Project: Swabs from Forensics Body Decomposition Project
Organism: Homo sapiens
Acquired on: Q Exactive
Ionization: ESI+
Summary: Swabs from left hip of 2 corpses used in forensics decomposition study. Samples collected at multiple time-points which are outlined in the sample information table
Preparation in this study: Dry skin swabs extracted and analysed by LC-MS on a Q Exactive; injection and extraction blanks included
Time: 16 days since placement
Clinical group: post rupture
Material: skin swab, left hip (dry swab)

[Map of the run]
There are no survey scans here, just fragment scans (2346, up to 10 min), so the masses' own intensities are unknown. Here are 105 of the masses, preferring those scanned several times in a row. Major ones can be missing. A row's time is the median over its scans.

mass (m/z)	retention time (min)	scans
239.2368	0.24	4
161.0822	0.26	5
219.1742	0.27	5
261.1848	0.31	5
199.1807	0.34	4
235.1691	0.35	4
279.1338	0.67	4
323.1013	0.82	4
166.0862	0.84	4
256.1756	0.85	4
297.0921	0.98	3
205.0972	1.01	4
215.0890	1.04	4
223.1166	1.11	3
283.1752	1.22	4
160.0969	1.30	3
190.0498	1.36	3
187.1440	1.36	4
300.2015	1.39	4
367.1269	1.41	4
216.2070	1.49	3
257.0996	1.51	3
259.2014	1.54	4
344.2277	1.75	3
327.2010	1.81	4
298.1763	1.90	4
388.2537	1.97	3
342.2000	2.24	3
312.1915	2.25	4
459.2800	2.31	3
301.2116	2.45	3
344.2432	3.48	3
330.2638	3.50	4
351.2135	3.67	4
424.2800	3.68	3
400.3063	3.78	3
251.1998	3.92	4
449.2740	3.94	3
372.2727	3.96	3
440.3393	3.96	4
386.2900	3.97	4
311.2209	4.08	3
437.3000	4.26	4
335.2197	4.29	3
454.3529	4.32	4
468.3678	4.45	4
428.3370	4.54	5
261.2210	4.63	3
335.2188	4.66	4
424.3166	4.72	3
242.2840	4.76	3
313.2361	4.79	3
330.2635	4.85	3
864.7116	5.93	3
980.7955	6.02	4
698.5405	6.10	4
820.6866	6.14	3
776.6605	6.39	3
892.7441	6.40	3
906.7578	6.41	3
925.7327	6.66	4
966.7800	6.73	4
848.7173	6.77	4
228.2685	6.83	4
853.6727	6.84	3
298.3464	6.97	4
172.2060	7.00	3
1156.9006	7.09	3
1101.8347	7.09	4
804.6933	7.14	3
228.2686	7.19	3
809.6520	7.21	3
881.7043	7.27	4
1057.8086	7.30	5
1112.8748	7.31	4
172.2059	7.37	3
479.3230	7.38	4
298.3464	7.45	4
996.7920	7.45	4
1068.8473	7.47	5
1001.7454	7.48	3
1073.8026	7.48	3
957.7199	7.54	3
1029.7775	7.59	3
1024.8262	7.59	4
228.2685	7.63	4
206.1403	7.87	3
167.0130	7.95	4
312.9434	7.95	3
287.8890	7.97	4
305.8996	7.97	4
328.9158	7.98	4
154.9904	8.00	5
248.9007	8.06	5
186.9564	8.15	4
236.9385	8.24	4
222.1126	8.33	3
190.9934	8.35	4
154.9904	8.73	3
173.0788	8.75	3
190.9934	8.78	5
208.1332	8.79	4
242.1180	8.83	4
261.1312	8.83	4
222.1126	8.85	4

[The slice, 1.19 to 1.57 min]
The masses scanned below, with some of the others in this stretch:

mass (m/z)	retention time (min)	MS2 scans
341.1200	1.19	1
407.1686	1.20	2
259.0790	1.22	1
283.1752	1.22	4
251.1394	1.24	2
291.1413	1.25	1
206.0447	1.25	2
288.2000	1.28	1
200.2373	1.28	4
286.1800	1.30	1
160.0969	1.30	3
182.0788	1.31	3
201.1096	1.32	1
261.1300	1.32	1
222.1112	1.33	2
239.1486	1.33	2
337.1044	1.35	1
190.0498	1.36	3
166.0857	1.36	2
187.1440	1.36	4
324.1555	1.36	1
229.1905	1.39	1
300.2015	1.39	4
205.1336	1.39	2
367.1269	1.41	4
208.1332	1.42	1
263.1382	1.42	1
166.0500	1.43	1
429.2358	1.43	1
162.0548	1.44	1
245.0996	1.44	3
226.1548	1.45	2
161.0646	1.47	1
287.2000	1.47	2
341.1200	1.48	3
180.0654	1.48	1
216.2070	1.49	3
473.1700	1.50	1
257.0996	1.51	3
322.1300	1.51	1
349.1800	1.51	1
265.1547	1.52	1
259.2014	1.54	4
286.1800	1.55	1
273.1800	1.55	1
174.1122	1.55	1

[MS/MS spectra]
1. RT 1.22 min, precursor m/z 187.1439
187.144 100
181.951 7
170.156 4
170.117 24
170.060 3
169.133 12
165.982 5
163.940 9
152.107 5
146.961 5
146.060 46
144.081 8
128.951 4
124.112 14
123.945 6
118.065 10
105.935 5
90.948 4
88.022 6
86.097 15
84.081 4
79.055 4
Tentative composition C9H19N2O2+. May be an in-source fragment.

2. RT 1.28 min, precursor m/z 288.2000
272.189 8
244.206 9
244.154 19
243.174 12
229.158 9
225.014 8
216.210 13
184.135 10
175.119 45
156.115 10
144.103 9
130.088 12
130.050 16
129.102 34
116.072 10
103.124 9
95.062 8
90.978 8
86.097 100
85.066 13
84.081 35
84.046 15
Ion C12H26N5O3+, likely [M+H]+ of C12H25N5O3; structure open. (p = 0.74).
Candidates for C12H25N5O3 [M+H]+, with the chance of each: LR dipeptide, CC(C)CC(N)C(=O)NC(CCCN=C(N)N)C(=O)O (0.12); isoleucylarginine, CCC(C)C(N)C(=O)NC(CCCN=C(N)N)C(=O)O (0.10); other (0.78)
Peaks: 84.081 C5H10N+; 86.097 C5H12N+; 129.102 C6H13N2O+; 130.050 C5H8NO3+; 175.119 C6H15N4O2+

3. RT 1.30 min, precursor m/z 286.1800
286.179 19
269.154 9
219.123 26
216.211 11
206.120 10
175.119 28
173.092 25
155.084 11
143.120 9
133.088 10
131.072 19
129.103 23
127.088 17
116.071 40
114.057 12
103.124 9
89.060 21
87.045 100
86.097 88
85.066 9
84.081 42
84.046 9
Tentative formulas, best first: C18H24NO2+ 0.57. The first would be C18H23NO2 as [M+H]+. Assuming C18H24NO2+: peaks explained: 269.154 C18H21O2+, 116.071 C5H10NO2+, 87.045 C4H7O2+, 86.097 C5H12N+, 84.081 C5H10N+. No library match.

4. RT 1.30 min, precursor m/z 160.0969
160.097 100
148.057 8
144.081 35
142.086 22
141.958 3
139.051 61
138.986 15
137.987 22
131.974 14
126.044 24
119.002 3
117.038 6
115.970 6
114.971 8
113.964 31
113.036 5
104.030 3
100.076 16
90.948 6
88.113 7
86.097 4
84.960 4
Tentative composition C7H14NO3+. Some main peaks are unassigned, so the spectrum may be mixed.

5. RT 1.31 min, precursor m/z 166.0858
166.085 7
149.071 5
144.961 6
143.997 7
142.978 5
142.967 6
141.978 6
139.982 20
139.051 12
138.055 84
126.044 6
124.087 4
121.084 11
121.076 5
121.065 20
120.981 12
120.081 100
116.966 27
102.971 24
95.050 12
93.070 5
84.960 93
[M+H]+ of C9H11NO2; best candidate, uncertain: Phenylalanine, NC(Cc1ccccc1)C(=O)O. (p = 0.69).
Candidates for C9H11NO2 [M+H]+, with the chance of each: Phenylalanine, NC(Cc1ccccc1)C(=O)O (0.69); 2-amino-2-cyclohepta-2,4,6-trien-1-ylacetic acid, NC(C(=O)O)C1C=CC=CC=C1 (0.04); other (0.27)
Peaks: 93.070 C7H9+; 95.050 C6H7O+; 120.081 C8H10N+; 121.065 C8H9O+; 138.055 C7H8NO2+; 166.085 C9H12NO2+ precursor

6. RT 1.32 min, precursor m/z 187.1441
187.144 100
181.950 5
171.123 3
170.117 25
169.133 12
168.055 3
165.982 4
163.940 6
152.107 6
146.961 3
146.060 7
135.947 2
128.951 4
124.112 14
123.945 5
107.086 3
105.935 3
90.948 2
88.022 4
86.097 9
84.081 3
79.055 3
Tentative composition C9H19N2O2+. (p = 0.81).
Peaks: 79.055 C6H7+; 84.081 C5H10N+; 86.097 C5H12N+; 107.086 C8H11+; 124.112 C8H14N+; 152.107 C9H14NO+; 169.133 C9H17N2O+; 170.117 C9H16NO2+; 187.144 C9H19N2O2+ precursor

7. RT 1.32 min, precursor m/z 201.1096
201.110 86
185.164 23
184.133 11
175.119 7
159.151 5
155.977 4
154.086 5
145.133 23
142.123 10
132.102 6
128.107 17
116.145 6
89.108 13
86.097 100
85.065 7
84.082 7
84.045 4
Formula: undetermined. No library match.

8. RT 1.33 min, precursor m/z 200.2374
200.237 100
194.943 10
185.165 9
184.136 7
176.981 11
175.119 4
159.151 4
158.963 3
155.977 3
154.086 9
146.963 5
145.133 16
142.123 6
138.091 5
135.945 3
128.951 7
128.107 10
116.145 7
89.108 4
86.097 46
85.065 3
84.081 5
Reads as inorganic or metal-containing ion. This scan alone may not settle the call. (p = 0.78)

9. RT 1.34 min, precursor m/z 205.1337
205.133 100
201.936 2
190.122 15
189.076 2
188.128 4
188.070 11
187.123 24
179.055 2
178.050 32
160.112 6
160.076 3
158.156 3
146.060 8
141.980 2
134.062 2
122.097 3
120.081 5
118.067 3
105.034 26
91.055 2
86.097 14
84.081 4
Tentative composition C12H17N2O+. This scan alone may not settle the call. (p = 0.78).
Peaks: 84.081 C5H10N+; 86.097 C5H12N+; 105.034 C7H5O+; 120.081 C8H10N+; 122.097 C8H12N+; 146.060 C9H8NO+; 160.076 C10H10NO+; 160.112 C11H14N+; 187.123 C12H15N2+; 205.133 C12H17N2O+ precursor

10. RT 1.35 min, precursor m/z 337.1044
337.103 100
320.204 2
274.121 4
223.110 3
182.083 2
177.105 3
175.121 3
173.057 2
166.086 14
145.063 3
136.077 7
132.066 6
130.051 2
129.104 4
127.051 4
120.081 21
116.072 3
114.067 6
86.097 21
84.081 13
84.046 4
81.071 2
Low-mass fragments fit 132.066 C5H10NO3+, 130.051 C5H8NO3+, 120.081 C8H10N+, 86.097 C5H12N+, 84.081 C5H10N+. Possible markers: 120.081 (phenylalanine immonium), 86.097 (leucine or isoleucine immonium), 84.081 (lysine or pipecolate immonium). Formula: undetermined. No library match.

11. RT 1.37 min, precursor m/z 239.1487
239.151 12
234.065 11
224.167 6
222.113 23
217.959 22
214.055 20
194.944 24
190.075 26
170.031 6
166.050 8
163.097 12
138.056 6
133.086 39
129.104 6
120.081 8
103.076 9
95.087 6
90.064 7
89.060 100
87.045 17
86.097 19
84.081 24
Low-mass fragments fit 120.081 C8H10N+, 103.076 C5H11O2+, 89.060 C4H9O2+, 86.097 C5H12N+, 84.081 C5H10N+. Possible markers: 89.060 (polyethylene glycol unit), 86.097 (leucine or isoleucine immonium), 84.081 (lysine or pipecolate immonium). Formula: undetermined. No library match.

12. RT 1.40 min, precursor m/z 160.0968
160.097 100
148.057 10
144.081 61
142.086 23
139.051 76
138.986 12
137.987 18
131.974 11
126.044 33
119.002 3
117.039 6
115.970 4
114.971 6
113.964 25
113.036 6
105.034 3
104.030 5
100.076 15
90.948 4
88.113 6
Tentative composition C7H14NO3+. Some main peaks are unassigned, so the spectrum may be mixed.

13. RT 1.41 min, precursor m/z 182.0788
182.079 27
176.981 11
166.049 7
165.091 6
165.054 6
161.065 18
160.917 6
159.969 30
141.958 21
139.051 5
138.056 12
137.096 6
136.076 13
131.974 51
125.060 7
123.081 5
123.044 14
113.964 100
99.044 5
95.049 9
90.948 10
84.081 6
Low-mass fragments fit 99.044 C5H7O2+, 84.081 C5H10N+. Formula: undetermined. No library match.

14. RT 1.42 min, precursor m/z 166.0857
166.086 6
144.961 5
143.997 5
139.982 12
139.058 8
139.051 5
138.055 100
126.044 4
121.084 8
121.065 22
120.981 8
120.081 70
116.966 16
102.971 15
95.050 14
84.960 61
[M+H]+ of C9H11NO2; best candidate, uncertain: Phenylalanine, NC(Cc1ccccc1)C(=O)O. (p = 0.69).
Candidates for C9H11NO2 [M+H]+, with the chance of each: Phenylalanine, NC(Cc1ccccc1)C(=O)O (0.69); 2-amino-2-cyclohepta-2,4,6-trien-1-ylacetic acid, NC(C(=O)O)C1C=CC=CC=C1 (0.04); other (0.27)
Peaks: 95.050 C6H7O+; 120.081 C8H10N+; 121.065 C8H9O+; 138.055 C7H8NO2+; 166.086 C9H12NO2+ precursor

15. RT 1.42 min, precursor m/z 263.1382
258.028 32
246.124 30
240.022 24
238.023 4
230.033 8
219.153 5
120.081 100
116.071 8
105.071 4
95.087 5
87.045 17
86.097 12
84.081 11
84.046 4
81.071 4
Ion C14H19N2O3+, likely [M+H]+ of C14H18N2O3; structure open. (p = 0.80). Likely class: Carboxylic acids and derivatives.
Peaks: 84.081 C5H10N+; 86.097 C5H12N+; 87.045 C4H7O2+; 116.071 C5H10NO2+; 120.081 C8H10N+

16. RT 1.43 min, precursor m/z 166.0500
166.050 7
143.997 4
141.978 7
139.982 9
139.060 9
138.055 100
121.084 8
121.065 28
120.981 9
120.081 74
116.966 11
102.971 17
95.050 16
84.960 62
Tentative composition C8H8NO3+. This scan alone may not settle the call. Some main peaks are unassigned, so the spectrum may be mixed.

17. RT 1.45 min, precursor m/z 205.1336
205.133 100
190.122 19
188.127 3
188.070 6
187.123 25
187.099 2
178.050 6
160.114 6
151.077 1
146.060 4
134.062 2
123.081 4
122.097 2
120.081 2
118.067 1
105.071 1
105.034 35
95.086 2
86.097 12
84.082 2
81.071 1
Tentative composition C12H17N2O+. This scan alone may not settle the call. (p = 0.82).
Peaks: 86.097 C5H12N+; 95.086 C7H11+; 105.034 C7H5O+; 120.081 C8H10N+; 122.097 C8H12N+; 123.081 C8H11O+; 146.060 C9H8NO+; 187.123 C12H15N2+; 205.133 C12H17N2O+ precursor

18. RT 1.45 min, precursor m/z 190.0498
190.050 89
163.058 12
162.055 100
[M+H]+ of C10H7NO3; best candidate, uncertain: Kynurenic acid, O=C(O)c1cc(=O)c2ccccc2[nH]1. (p = 0.50).
Candidates for C10H7NO3 [M+H]+, with the chance of each: Kynurenic acid, O=C(O)c1cc(=O)c2ccccc2[nH]1 (0.50); 8-hydroxy-2-quinolinecarboxylic acid, O=C(O)c1ccc2cccc(O)c2n1 (0.07); other (0.43)
Peaks: 162.055 C9H8NO2+; 190.050 C10H8NO3+ precursor

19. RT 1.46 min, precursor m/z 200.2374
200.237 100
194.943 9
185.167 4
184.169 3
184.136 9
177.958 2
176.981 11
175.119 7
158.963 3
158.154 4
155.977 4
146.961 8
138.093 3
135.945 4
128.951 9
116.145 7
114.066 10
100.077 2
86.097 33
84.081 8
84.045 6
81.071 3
Reads as inorganic or metal-containing ion. This scan alone may not settle the call. (p = 0.78)

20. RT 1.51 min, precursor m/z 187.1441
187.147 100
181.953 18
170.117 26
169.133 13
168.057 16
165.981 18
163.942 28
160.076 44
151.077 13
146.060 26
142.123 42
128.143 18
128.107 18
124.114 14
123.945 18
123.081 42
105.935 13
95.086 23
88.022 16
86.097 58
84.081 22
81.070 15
Mass differences fit NH3 to 170.117, H2O to 169.133, CH3NO to 142.123. Low-mass fragments fit 128.143 C8H18N+, 95.086 C7H11+, 86.097 C5H12N+, 84.081 C5H10N+, 81.070 C6H9+. Possible markers: 86.097 (leucine or isoleucine immonium), 84.081 (lysine or pipecolate immonium). Formula: undetermined. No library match.

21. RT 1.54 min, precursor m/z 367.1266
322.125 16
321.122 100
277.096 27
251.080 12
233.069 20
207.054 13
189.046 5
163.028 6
Mass differences fit CH2O2 to 321.122. Tentative formulas, best first: C18H20N2NaO5+ 0.13. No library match.

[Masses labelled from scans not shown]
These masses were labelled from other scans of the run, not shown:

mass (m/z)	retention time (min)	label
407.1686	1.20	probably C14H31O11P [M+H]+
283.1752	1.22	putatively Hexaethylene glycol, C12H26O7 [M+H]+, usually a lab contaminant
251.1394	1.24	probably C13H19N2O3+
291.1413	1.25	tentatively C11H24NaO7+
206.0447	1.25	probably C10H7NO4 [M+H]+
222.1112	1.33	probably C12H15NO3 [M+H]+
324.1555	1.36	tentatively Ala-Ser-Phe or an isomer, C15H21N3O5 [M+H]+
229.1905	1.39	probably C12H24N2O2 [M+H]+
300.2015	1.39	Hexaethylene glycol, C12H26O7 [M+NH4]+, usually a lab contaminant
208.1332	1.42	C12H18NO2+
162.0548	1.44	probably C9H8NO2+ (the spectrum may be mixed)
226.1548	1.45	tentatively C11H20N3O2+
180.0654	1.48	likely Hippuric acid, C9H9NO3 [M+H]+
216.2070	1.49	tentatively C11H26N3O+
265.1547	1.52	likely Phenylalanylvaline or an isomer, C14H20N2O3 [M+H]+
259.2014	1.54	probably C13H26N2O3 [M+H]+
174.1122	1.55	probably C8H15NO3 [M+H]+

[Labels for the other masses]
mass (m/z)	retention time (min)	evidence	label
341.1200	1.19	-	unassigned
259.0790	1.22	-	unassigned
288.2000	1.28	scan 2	probably C12H25N5O3 [M+H]+
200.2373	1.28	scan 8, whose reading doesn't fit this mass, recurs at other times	unassigned (perhaps background, or a peak's tail)
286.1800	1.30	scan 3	unassigned
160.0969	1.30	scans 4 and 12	tentatively C7H14NO3+ (the spectrum may be mixed)
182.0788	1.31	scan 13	unassigned
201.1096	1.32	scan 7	unassigned
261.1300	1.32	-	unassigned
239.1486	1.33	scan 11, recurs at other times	unassigned (perhaps background, or a peak's tail)
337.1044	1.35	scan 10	unassigned
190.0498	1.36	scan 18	tentatively Kynurenic acid, C10H7NO3 [M+H]+
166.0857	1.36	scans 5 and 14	tentatively Phenylalanine, C9H11NO2 [M+H]+
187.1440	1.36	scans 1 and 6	tentatively C9H19N2O2+
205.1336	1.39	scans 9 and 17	tentatively C12H17N2O+
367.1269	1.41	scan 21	unassigned
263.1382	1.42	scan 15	probably C14H18N2O3 [M+H]+
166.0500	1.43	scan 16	tentatively C8H8NO3+ (the spectrum may be mixed)
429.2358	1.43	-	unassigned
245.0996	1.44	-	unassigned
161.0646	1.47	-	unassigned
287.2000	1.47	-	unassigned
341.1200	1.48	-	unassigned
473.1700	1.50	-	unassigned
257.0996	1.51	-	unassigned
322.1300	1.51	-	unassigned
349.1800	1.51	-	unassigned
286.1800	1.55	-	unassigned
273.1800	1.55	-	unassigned